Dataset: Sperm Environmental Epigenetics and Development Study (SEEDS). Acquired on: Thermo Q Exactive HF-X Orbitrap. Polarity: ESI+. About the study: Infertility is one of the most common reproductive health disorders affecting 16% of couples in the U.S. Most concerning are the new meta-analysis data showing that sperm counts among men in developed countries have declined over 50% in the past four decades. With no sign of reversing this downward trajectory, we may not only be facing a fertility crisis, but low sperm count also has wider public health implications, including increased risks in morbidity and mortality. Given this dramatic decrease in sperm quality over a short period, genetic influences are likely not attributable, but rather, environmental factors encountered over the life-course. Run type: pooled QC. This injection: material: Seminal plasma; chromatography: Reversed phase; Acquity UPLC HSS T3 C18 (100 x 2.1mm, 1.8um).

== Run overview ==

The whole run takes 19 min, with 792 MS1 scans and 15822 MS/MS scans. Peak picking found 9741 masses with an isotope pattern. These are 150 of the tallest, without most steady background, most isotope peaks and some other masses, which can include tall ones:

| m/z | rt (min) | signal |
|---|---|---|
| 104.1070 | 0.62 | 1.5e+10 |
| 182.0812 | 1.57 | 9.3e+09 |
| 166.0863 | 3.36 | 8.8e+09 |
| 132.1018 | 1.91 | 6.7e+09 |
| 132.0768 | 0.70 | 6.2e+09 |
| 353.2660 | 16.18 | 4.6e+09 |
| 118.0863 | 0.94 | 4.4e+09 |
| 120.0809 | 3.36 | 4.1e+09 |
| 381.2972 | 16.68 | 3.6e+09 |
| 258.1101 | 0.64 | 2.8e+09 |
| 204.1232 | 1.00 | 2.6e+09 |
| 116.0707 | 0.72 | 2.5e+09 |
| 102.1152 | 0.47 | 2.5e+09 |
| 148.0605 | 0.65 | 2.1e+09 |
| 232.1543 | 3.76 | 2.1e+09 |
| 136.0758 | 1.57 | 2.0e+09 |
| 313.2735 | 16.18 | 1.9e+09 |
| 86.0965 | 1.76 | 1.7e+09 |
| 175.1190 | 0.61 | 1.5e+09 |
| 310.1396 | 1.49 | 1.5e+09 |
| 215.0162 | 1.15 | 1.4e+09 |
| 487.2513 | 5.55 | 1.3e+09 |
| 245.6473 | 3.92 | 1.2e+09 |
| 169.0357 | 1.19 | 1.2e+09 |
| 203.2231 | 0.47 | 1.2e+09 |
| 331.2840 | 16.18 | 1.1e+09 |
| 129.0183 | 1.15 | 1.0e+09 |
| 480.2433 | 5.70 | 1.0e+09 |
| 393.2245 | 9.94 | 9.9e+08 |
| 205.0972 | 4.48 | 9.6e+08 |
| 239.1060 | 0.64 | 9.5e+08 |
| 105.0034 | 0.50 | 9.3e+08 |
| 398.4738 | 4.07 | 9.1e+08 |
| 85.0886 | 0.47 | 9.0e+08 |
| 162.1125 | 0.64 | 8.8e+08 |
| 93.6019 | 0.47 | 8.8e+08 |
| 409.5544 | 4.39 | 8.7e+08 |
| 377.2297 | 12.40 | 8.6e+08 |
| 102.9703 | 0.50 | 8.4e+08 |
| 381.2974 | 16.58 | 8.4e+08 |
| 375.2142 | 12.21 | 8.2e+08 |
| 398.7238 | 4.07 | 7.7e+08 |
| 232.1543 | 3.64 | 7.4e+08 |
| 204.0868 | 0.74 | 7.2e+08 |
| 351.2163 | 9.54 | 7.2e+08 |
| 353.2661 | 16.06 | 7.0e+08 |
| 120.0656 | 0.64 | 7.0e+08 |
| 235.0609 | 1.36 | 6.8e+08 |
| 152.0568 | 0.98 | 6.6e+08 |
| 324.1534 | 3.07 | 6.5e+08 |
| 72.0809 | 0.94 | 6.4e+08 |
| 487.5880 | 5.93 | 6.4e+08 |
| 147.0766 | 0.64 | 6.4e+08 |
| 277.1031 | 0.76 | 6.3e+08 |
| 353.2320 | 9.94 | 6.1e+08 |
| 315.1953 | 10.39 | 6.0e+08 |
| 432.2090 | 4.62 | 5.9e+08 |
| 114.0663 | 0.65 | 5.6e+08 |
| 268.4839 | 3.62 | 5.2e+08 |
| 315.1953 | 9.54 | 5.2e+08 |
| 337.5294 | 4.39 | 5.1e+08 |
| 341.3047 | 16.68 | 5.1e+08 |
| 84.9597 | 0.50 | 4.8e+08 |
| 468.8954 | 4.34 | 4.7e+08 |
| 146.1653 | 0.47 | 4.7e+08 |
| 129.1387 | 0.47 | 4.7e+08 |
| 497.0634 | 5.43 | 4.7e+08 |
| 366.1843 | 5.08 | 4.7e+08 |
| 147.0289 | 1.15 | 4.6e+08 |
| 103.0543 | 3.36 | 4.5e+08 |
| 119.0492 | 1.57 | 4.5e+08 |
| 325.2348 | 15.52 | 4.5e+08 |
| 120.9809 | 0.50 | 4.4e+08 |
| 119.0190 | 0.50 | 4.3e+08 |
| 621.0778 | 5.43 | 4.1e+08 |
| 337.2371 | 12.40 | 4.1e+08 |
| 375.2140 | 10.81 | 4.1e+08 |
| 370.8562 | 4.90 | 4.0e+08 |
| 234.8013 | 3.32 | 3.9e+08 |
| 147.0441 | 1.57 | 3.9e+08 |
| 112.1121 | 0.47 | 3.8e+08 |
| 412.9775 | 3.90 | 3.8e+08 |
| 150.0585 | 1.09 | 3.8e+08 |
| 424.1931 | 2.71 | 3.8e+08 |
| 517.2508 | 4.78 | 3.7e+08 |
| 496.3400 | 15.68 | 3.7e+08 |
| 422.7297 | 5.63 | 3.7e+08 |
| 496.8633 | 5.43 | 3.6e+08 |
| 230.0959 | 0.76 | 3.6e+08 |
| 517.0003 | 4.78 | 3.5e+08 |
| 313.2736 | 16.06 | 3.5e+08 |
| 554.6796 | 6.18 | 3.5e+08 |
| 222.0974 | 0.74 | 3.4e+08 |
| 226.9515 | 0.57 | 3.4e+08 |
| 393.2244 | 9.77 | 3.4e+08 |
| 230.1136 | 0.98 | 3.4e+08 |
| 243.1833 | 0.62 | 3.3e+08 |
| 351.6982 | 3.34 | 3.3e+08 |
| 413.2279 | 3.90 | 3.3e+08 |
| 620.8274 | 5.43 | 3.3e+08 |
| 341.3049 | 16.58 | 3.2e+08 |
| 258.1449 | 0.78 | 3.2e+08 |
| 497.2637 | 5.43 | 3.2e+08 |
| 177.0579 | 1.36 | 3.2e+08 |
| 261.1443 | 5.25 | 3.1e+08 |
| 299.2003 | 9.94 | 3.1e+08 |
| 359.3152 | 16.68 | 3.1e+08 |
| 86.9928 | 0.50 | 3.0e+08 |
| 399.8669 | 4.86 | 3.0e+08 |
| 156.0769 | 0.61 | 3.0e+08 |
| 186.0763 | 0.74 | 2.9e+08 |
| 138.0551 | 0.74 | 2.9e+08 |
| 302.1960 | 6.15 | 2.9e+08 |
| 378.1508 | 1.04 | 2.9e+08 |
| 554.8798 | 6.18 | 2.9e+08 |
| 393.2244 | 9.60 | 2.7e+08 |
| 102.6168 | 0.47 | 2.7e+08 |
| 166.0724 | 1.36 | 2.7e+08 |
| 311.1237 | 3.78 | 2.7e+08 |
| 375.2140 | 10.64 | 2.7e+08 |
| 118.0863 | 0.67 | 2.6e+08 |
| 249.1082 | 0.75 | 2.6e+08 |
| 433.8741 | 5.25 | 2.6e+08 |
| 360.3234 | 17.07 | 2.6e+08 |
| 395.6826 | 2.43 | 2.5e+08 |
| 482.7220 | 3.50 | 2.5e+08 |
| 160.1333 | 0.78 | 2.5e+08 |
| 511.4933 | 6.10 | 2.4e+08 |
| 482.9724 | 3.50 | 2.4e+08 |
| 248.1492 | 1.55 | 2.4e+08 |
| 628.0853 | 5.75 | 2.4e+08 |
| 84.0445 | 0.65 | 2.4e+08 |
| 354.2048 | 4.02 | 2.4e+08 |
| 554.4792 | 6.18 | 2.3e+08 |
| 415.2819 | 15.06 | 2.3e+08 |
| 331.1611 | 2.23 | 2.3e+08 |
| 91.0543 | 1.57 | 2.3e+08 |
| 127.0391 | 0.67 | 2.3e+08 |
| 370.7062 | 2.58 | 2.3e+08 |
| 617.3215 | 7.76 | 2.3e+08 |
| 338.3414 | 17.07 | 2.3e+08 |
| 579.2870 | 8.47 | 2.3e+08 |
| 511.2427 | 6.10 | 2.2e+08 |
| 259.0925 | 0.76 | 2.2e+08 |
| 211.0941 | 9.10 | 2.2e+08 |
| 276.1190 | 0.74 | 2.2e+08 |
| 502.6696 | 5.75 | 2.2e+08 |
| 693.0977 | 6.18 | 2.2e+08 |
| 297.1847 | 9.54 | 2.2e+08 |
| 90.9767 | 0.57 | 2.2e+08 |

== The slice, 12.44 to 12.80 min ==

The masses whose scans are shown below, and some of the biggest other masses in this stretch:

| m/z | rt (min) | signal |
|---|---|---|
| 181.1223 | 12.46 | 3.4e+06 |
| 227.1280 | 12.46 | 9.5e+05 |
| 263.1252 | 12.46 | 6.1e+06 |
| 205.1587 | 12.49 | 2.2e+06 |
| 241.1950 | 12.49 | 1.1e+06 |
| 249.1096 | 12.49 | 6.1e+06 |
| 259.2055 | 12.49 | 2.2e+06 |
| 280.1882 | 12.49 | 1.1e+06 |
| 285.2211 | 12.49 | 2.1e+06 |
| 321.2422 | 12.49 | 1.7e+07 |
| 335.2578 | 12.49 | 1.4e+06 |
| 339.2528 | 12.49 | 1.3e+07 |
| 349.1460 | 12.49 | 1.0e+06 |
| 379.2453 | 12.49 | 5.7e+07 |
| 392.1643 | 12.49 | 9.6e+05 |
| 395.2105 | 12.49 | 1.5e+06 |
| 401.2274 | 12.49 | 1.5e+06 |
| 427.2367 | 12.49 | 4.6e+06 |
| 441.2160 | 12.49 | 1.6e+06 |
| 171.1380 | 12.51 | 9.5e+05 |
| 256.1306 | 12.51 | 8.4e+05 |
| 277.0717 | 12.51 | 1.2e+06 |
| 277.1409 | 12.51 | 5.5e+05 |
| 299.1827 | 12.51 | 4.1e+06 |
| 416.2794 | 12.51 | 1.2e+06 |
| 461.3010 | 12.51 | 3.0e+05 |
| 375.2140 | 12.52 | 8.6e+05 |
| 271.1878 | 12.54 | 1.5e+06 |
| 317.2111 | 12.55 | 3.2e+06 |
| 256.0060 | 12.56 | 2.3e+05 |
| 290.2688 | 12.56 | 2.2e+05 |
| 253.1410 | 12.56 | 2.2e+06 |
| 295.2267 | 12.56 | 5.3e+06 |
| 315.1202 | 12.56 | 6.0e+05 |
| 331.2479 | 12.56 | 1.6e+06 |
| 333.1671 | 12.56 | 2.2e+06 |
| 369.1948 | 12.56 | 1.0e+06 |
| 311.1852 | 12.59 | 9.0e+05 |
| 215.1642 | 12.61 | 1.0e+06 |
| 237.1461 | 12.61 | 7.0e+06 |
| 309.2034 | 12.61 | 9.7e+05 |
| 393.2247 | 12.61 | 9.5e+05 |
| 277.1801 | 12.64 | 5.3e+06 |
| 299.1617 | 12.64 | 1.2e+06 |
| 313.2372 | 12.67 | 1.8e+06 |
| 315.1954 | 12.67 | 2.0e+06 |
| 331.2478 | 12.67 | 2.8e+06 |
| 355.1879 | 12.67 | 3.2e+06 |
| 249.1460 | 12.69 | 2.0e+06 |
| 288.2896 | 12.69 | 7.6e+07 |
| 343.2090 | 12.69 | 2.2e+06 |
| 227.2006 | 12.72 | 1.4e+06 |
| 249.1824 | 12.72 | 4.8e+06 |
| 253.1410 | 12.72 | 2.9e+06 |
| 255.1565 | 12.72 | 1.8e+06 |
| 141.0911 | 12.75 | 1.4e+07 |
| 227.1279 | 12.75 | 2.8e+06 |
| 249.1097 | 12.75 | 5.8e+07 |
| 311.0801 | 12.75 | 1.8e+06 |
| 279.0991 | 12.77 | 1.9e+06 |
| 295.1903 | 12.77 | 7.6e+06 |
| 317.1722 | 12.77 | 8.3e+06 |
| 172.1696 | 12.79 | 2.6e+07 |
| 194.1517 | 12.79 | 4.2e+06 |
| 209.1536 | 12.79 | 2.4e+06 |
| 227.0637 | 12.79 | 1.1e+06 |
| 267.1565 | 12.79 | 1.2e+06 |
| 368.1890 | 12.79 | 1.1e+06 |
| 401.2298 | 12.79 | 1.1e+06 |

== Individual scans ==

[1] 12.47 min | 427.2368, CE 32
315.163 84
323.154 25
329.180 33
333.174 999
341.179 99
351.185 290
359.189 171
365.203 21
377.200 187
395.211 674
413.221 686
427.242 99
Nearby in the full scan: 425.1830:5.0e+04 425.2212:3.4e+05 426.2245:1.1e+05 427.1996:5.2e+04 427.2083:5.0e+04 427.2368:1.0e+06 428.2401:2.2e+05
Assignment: Candidate ion formulas, none certain: C19H41O6P2+, score 0.86. If right, neutral C19H40O6P2, [M+H]+. If C19H41O6P2+: fragments: 413.221 C18H39O6P2+, 395.211 C18H37O5P2+, 377.200 C18H35O4P2+, 359.189 C18H33O3P2+, 351.185 C16H33O4P2+, 333.174 C16H31O3P2+. Neutral losses: CH4O to 395.211.

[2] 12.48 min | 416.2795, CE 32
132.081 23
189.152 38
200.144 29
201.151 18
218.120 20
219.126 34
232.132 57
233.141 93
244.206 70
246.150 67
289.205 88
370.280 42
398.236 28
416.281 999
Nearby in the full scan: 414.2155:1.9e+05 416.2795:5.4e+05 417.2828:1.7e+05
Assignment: Composition C25H38NO4+; not identified further. Confidence 0.98.
Peak assignments: 132.081 = C9H10N+ | 189.152 = C13H19N+• | 200.144 = C14H18N+ | 201.151 = C14H19N+• | 219.126 = C13H17NO2+• | 233.141 = C14H19NO2+• | 244.206 = C17H26N+ | 246.150 = C15H20NO2+ | 416.281 = C25H38NO4+ precursor

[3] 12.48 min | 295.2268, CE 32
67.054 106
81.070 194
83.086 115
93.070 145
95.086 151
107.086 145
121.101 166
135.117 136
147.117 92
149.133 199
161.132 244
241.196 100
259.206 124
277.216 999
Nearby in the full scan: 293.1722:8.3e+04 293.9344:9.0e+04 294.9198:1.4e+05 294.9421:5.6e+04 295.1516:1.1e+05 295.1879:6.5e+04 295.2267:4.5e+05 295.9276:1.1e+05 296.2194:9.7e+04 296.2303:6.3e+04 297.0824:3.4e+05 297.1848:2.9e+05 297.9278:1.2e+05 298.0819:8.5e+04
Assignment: Composition C18H31O3+; not identified further. Confidence 0.99.
Peak assignments: 67.054 = C5H7+ | 81.070 = C6H9+ | 83.086 = C6H11+ | 93.070 = C7H9+ | 95.086 = C7H11+ | 107.086 = C8H11+ | 121.101 = C9H13+ | 135.117 = C10H15+ | 147.117 = C11H15+ | 149.133 = C11H17+ | 161.132 = C12H17+ | 241.196 = C18H25+ loss of 3 H2O | 259.206 = C18H27O+ loss of 2 H2O | 277.216 = C18H29O2+ loss of H2O

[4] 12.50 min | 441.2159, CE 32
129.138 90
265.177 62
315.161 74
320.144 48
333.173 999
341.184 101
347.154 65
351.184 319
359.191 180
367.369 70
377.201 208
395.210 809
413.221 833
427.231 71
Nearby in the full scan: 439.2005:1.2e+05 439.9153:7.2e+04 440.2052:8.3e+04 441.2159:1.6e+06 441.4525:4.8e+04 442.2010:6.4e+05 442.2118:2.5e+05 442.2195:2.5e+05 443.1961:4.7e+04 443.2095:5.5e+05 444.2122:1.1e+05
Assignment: Neutral losses: CO to 413.221, CH2O2 to 395.210, CH2O2 + H2O to 377.201. Small ions: 129.138 C7H17N2+.

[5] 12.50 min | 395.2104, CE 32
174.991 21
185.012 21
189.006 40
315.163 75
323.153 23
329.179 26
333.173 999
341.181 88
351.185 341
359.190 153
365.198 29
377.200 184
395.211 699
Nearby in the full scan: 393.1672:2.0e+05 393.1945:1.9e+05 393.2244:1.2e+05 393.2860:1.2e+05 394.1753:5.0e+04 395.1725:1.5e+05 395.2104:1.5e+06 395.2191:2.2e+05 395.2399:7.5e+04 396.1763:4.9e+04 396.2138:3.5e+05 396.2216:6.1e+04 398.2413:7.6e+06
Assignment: Neutral losses: H2O to 377.200, 2 H2O to 359.190.

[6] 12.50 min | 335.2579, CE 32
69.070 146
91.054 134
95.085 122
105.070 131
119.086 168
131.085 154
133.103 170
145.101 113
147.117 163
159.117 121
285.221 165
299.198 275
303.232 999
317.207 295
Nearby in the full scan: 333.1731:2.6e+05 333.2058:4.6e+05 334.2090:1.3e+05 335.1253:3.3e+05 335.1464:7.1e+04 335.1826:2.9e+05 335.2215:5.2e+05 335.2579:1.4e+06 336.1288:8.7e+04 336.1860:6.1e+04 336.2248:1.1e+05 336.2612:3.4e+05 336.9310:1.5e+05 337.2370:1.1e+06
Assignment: Composition C21H35O3+; not identified further. This scan alone may not settle the call. Confidence 0.98.
Peak assignments: 69.070 = C5H9+ | 91.054 = C7H7+ | 95.085 = C7H11+ | 105.070 = C8H9+ | 119.086 = C9H11+ | 131.085 = C10H11+ | 145.101 = C11H13+ | 147.117 = C11H15+ | 159.117 = C12H15+ | 285.221 = C20H29O+ | 303.232 = C20H31O2+ loss of CH4O

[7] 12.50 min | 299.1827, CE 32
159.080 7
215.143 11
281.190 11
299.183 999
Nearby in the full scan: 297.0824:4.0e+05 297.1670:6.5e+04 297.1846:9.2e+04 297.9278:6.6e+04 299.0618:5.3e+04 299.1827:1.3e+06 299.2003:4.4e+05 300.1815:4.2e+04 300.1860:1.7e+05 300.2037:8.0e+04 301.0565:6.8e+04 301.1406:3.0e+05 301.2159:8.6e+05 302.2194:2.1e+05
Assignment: Tentative composition C20H25O2+. The selected precursor is its M+2 isotope peak. Confidence 0.71.

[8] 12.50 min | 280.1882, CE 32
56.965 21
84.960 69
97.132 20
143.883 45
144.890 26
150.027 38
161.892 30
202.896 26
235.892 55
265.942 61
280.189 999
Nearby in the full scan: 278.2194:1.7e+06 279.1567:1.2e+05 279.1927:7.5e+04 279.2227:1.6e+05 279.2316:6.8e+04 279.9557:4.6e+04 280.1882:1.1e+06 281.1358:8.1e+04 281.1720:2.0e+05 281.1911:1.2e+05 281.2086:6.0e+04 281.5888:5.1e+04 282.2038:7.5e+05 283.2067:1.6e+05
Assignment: Likely inorganic or metal-containing ion. Confidence 0.80.

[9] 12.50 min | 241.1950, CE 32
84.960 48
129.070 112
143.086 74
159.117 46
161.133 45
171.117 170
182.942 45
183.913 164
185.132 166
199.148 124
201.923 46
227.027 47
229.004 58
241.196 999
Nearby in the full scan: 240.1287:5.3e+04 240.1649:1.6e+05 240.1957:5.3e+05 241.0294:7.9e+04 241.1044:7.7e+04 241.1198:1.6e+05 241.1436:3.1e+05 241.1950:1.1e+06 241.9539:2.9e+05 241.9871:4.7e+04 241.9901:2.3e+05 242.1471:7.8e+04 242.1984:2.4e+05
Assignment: Tentative composition C18H25+. Confidence 0.76.
Peak assignments: 129.070 = C10H9+ | 143.086 = C11H11+ loss of C7H14 | 159.117 = C12H15+ loss of C6H10 | 161.133 = C12H17+ loss of C6H8 | 171.117 = C13H15+ loss of C5H10 | 185.132 = C14H17+ loss of C4H8 | 199.148 = C15H19+ loss of C3H6 | 241.196 = C18H25+ precursor

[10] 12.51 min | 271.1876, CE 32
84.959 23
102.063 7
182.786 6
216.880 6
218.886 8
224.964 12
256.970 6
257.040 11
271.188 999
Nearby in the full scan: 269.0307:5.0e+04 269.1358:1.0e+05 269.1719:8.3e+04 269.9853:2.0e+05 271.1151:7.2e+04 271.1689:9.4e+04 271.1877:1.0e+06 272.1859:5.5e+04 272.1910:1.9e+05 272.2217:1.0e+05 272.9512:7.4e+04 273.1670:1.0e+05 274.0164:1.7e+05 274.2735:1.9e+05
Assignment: Tentative composition C19H25O+. The selected precursor is its M+2 isotope peak.

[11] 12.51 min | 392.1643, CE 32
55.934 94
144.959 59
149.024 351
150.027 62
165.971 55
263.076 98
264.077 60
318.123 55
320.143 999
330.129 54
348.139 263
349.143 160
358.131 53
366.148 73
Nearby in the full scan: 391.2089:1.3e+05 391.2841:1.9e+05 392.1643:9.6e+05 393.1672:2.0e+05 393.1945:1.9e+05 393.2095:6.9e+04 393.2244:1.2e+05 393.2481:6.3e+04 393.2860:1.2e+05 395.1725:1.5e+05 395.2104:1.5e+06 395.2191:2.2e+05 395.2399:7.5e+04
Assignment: Candidate ion formulas, none certain: C19H26N3O4S+, score 0.26.

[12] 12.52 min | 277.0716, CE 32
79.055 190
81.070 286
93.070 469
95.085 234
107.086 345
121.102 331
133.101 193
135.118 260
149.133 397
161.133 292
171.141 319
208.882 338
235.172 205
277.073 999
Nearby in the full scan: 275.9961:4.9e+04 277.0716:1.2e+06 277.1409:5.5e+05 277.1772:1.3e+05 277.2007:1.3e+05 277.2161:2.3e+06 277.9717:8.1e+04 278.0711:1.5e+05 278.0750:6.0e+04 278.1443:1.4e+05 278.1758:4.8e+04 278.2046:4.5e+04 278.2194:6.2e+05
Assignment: Likely inorganic or metal-containing ion. This scan alone may not settle the call. Confidence 0.78. The spectrum may be mixed.

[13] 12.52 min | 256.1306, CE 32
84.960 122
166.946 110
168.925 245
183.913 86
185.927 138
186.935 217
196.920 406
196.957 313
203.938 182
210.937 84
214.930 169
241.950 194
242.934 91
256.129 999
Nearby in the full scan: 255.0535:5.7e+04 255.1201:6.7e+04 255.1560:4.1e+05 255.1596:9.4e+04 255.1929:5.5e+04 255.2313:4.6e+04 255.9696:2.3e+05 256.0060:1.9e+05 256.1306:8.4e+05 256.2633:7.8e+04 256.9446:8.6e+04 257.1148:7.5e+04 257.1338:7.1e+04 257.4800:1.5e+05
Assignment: Likely inorganic or metal-containing ion. Confidence 0.80.

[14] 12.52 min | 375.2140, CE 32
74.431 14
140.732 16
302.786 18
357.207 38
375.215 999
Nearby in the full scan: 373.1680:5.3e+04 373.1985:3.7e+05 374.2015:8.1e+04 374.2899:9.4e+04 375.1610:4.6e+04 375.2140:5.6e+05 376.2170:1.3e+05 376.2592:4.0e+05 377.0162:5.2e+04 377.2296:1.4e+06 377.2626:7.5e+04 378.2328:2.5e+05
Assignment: Composition C20H32NaO5+; not identified further. This scan alone may not settle the call.

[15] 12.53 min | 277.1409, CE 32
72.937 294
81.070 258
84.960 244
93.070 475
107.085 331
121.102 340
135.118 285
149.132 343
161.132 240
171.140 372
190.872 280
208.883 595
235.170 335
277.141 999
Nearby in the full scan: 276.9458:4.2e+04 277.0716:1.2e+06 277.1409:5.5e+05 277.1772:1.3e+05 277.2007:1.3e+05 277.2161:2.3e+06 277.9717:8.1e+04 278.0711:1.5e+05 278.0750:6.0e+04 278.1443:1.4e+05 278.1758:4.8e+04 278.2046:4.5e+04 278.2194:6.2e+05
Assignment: Ion C14H22NaO4+, likely [M+Na]+ of C14H22O4; structure open. This scan alone may not settle the call. Confidence 0.84. The spectrum may be mixed.
Peak assignments: 81.070 = C6H9+ | 93.070 = C7H9+ | 107.085 = C8H11+ | 121.102 = C9H13+ | 135.118 = C10H15+ | 149.132 = C11H17+ | 161.132 = C12H17+ | 277.141 = C14H22NaO4+ precursor

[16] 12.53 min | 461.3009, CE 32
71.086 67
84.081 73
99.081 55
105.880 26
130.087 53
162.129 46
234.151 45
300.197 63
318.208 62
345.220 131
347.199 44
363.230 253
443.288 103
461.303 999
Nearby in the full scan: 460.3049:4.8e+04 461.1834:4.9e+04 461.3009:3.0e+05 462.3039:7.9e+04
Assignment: Small ions: 84.081 C5H10N+, 71.086 C5H11+.

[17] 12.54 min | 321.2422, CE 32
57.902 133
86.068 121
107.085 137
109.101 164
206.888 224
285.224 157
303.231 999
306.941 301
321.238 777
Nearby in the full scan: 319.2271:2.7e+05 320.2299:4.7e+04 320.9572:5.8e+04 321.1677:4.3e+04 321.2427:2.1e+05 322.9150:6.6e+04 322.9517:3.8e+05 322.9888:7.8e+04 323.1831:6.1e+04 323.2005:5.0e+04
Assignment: Neutral losses: H2O to 303.231. Small ions: 109.101 C8H13+, 107.085 C8H11+.

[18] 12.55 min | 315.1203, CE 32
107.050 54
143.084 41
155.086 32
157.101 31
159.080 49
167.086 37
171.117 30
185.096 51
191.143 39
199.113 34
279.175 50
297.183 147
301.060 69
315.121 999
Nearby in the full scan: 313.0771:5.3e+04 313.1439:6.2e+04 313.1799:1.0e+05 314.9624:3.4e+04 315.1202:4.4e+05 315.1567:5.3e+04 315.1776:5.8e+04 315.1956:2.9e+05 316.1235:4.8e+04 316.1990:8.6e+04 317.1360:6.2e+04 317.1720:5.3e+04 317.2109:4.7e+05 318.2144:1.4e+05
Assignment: Small ions: 171.117 C13H15+, 155.086 C12H11+, 107.050 C7H7O+.

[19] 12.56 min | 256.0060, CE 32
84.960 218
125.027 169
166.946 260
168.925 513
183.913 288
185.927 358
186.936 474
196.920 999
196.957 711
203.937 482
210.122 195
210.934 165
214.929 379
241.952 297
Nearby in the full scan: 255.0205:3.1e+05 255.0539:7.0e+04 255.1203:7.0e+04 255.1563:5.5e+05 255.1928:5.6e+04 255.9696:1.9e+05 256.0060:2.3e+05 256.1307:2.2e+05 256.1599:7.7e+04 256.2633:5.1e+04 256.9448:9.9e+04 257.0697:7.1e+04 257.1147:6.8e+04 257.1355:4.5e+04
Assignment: Likely inorganic or metal-containing ion. Confidence 0.80. The spectrum may be mixed.

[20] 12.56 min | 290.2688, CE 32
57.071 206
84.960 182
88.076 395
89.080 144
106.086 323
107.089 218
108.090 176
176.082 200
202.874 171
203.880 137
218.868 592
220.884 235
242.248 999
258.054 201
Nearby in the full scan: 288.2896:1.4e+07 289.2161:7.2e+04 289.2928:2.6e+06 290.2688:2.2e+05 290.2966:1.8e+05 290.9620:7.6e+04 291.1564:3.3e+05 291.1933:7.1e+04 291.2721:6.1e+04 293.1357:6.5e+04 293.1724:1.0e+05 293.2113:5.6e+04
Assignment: Composition C16H36NO3+; not identified further. This scan alone may not settle the call. The spectrum may be mixed.

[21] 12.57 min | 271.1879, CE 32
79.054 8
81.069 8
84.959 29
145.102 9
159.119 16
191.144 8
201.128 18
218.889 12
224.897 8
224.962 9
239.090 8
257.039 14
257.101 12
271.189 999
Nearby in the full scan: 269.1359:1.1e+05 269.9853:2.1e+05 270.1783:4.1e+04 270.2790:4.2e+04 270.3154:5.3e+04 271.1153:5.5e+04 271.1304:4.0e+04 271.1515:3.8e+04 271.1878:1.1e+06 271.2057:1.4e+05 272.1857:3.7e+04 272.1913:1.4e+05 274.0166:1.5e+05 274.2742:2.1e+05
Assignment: Tentative composition C19H25O+. The selected precursor is its M+2 isotope peak.

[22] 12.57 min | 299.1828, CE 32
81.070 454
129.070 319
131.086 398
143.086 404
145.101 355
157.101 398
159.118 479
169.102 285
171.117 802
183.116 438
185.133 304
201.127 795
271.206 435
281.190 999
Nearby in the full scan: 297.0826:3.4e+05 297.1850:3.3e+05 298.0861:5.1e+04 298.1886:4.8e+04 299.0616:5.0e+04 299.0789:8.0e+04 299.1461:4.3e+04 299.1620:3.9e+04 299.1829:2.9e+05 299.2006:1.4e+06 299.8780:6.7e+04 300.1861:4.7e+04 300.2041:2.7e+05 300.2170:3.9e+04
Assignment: Small ions: 171.117 C13H15+, 169.102 C13H13+, 157.101 C12H13+, 145.101 C11H13+, 143.086 C11H11+, 131.086 C10H11+, 129.070 C10H9+, 81.070 C6H9+. The spectrum may be mixed.

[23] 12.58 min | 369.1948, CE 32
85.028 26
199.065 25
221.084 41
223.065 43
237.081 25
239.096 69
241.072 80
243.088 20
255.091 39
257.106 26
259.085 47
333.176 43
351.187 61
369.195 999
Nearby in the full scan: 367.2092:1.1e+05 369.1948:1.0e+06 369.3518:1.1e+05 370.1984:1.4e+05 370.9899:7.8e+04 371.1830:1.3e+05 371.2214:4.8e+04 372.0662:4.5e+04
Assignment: Small ions: 85.028 C4H5O2+.

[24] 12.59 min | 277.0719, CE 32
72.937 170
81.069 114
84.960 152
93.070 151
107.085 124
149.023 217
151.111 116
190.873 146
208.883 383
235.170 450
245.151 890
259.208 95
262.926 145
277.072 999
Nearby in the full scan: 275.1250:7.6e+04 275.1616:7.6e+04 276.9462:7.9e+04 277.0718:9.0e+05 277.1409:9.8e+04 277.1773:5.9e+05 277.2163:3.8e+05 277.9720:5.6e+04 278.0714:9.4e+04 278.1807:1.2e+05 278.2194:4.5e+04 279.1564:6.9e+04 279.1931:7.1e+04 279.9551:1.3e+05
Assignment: Likely inorganic or metal-containing ion. This scan alone may not settle the call. Confidence 0.78. The spectrum may be mixed.

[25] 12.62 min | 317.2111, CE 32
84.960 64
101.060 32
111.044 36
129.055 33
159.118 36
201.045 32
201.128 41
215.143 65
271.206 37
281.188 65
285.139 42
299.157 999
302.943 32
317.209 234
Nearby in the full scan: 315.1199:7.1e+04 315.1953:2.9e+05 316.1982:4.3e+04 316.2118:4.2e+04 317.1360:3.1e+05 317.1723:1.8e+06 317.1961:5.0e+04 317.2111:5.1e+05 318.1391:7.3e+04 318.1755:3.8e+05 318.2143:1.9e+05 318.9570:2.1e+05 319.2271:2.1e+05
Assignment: Composition C20H29O3+; not identified further. This scan alone may not settle the call. Much of the strong signal is not assigned to this ion. The spectrum may be mixed.

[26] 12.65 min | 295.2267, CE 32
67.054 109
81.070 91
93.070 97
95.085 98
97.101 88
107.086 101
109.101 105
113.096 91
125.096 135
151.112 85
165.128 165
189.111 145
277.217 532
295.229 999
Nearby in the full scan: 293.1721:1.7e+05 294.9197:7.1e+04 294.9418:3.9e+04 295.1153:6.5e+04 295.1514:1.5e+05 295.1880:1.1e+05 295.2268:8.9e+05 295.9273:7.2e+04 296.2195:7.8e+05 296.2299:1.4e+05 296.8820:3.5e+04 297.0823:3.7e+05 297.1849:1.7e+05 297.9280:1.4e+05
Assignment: Composition C18H31O3+; not identified further. Confidence 1.00.
Peak assignments: 67.054 = C5H7+ | 81.070 = C6H9+ | 93.070 = C7H9+ | 95.085 = C7H11+ | 97.101 = C7H13+ | 107.086 = C8H11+ | 109.101 = C8H13+ | 113.096 = C7H13O+ | 125.096 = C8H13O+ | 151.112 = C10H15O+ | 165.128 = C11H17O+ | 277.217 = C18H29O2+ loss of H2O | 295.229 = C18H31O3+ precursor

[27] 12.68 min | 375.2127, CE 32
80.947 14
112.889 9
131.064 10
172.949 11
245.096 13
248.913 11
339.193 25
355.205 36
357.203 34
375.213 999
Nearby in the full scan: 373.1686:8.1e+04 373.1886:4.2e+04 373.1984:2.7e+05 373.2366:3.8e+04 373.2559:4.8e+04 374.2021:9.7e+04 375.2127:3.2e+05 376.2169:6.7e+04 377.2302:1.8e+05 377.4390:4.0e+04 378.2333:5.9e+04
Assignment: Tentative composition C20H32NaO5+. This scan alone may not settle the call.

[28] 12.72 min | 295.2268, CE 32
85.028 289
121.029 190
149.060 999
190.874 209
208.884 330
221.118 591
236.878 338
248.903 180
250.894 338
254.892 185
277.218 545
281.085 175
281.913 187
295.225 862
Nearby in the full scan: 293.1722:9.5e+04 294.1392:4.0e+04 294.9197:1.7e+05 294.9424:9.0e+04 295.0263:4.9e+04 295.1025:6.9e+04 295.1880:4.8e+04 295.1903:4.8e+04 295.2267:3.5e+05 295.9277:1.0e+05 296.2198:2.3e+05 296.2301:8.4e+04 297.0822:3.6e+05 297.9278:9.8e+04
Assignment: Tentative composition C18H31O3+. The spectrum may be mixed.

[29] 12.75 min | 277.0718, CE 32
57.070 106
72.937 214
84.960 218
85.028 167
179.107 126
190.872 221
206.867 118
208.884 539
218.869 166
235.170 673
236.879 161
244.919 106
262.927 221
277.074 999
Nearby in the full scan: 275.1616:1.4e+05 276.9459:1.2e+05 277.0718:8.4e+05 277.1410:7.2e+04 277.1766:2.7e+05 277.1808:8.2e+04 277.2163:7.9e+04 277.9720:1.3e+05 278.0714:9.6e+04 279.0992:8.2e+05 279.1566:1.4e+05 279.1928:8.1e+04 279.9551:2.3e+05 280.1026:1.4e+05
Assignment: Likely inorganic or metal-containing ion. Confidence 0.80.

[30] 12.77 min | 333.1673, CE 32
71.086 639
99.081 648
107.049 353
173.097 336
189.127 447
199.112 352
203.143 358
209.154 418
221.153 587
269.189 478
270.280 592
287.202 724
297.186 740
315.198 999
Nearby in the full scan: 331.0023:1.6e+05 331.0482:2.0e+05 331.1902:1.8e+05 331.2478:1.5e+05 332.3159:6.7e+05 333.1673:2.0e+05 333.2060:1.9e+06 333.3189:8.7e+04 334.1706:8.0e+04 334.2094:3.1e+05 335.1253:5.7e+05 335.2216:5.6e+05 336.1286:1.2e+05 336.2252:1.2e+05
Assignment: Ion C17H26NaO5+, likely [M+Na]+ of C17H26O5; structure open. This ion alone may not settle the call. Confidence 0.70. The spectrum may be mixed.
Peak assignments: 71.086 = C5H11+ | 99.081 = C6H11O+ | 107.049 = C7H7O+ | 173.097 = C12H13O+ | 189.127 = C13H17O+ | 199.112 = C14H15O+ | 203.143 = C14H19O+ | 209.154 = C13H21O2+ | 221.153 = C14H21O2+

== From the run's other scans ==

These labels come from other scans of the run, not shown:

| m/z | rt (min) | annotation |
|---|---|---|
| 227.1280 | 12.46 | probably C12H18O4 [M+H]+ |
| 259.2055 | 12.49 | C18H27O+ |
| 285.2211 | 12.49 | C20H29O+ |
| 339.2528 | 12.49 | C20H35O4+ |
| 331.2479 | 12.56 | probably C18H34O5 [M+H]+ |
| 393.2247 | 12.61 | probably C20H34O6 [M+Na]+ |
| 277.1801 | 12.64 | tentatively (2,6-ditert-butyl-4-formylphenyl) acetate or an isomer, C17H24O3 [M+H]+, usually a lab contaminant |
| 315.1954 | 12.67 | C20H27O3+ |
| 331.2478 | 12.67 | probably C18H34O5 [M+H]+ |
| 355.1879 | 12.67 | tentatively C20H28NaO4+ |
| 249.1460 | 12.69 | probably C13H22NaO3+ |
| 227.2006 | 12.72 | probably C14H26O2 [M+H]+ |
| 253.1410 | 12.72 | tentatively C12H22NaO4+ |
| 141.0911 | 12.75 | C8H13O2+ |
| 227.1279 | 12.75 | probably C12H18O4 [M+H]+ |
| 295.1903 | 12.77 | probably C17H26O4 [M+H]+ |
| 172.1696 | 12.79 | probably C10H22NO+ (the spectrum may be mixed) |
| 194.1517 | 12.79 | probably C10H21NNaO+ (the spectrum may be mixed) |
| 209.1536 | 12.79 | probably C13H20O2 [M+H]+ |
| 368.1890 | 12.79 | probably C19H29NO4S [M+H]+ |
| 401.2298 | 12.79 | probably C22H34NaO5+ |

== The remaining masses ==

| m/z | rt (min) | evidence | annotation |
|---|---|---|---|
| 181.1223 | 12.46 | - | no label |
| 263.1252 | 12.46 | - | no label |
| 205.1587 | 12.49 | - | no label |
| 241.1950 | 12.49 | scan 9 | tentatively C18H25+ |
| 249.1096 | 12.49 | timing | probably [M+Na]+ of the molecule that gives 227.1280 (C12H18O4) |
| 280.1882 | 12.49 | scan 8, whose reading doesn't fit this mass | no label |
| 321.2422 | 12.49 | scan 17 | no label |
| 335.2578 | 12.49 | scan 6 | probably C21H35O3+ |
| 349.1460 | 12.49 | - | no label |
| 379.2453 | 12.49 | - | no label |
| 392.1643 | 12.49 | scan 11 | no label |
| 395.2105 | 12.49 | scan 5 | no label |
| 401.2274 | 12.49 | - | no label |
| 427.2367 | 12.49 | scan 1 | no label |
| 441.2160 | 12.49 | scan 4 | no label |
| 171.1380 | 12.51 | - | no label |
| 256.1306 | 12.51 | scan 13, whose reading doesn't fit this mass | no label |
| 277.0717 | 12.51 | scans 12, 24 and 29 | probably an inorganic or metal-containing ion |
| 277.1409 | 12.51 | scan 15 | probably C14H22O4 [M+Na]+ (the spectrum may be mixed) |
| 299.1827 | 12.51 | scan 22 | no label |
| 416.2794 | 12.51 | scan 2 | C25H38NO4+ |
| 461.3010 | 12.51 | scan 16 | no label |
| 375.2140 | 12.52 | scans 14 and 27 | probably C20H32NaO5+ |
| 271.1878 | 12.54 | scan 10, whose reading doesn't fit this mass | no label |
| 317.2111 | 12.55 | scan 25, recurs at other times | probably C20H29O3+ (the spectrum may be mixed) (perhaps background, or a peak's tail) |
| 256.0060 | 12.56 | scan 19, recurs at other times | probably an inorganic or metal-containing ion (perhaps background, or a peak's tail) |
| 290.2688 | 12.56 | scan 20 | probably C16H36NO3+ (the spectrum may be mixed) |
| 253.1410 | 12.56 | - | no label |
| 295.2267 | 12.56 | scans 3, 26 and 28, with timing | probably [M+H-2H2O]+ of the molecule that gives 331.2479 (C18H34O5) |
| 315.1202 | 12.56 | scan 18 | no label |
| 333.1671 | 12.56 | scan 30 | probably C17H26O5 [M+Na]+ (the spectrum may be mixed) |
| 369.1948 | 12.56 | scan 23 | no label |
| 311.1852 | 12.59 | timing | probably [M+H]+ of the molecule that gives 333.1671 (C17H26O5) |
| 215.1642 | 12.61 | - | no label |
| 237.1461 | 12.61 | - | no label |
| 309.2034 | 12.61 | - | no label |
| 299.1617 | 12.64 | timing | probably [M+Na]+ of the molecule that gives 277.1801 (tentatively (2,6-ditert-butyl-4-formylphenyl) acetate or an isomer), usually a lab contaminant |
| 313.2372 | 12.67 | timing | probably [M+H-H2O]+ of the molecule that gives 331.2478 (C18H34O5) |
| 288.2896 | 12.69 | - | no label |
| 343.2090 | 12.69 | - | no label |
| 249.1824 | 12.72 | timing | probably [M+Na]+ of the molecule that gives 227.2006 (C14H26O2) |
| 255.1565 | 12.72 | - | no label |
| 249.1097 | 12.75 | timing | probably [M+Na]+ of the molecule that gives 227.1279 (C12H18O4) |
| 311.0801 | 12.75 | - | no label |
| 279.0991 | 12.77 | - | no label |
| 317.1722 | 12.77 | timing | probably [M+Na]+ of the molecule that gives 295.1903 (C17H26O4) |
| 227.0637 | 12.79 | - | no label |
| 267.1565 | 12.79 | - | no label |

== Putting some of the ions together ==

- At 12.46 min, 2 masses probably come from one molecule, C12H18O4: 227.1280 [M+H]+ and 249.1096 [M+Na]+.
- At 12.56 min, 2 masses probably come from one molecule, C17H26O5: 333.1671 [M+Na]+ and 311.1852 [M+H]+.
- At 12.56 min, 2 masses probably come from one molecule, C18H34O5: 331.2479 [M+H]+ and 295.2267 [M+H-2H2O]+.
- At 12.64 min, 2 masses probably come from one molecule, tentatively (2,6-ditert-butyl-4-formylphenyl) acetate or an isomer (C17H24O3), usually a lab contaminant: 277.1801 [M+H]+ and 299.1617 [M+Na]+.
- At 12.67 min, 2 masses probably come from one molecule, C18H34O5: 331.2478 [M+H]+ and 313.2372 [M+H-H2O]+.
- At 12.72 min, 2 masses probably come from one molecule, C14H26O2: 227.2006 [M+H]+ and 249.1824 [M+Na]+.
- At 12.75 min, 2 masses probably come from one molecule, C12H18O4: 227.1279 [M+H]+ and 249.1097 [M+Na]+.
- At 12.77 min, 2 masses probably come from one molecule, C17H26O4: 295.1903 [M+H]+ and 317.1722 [M+Na]+.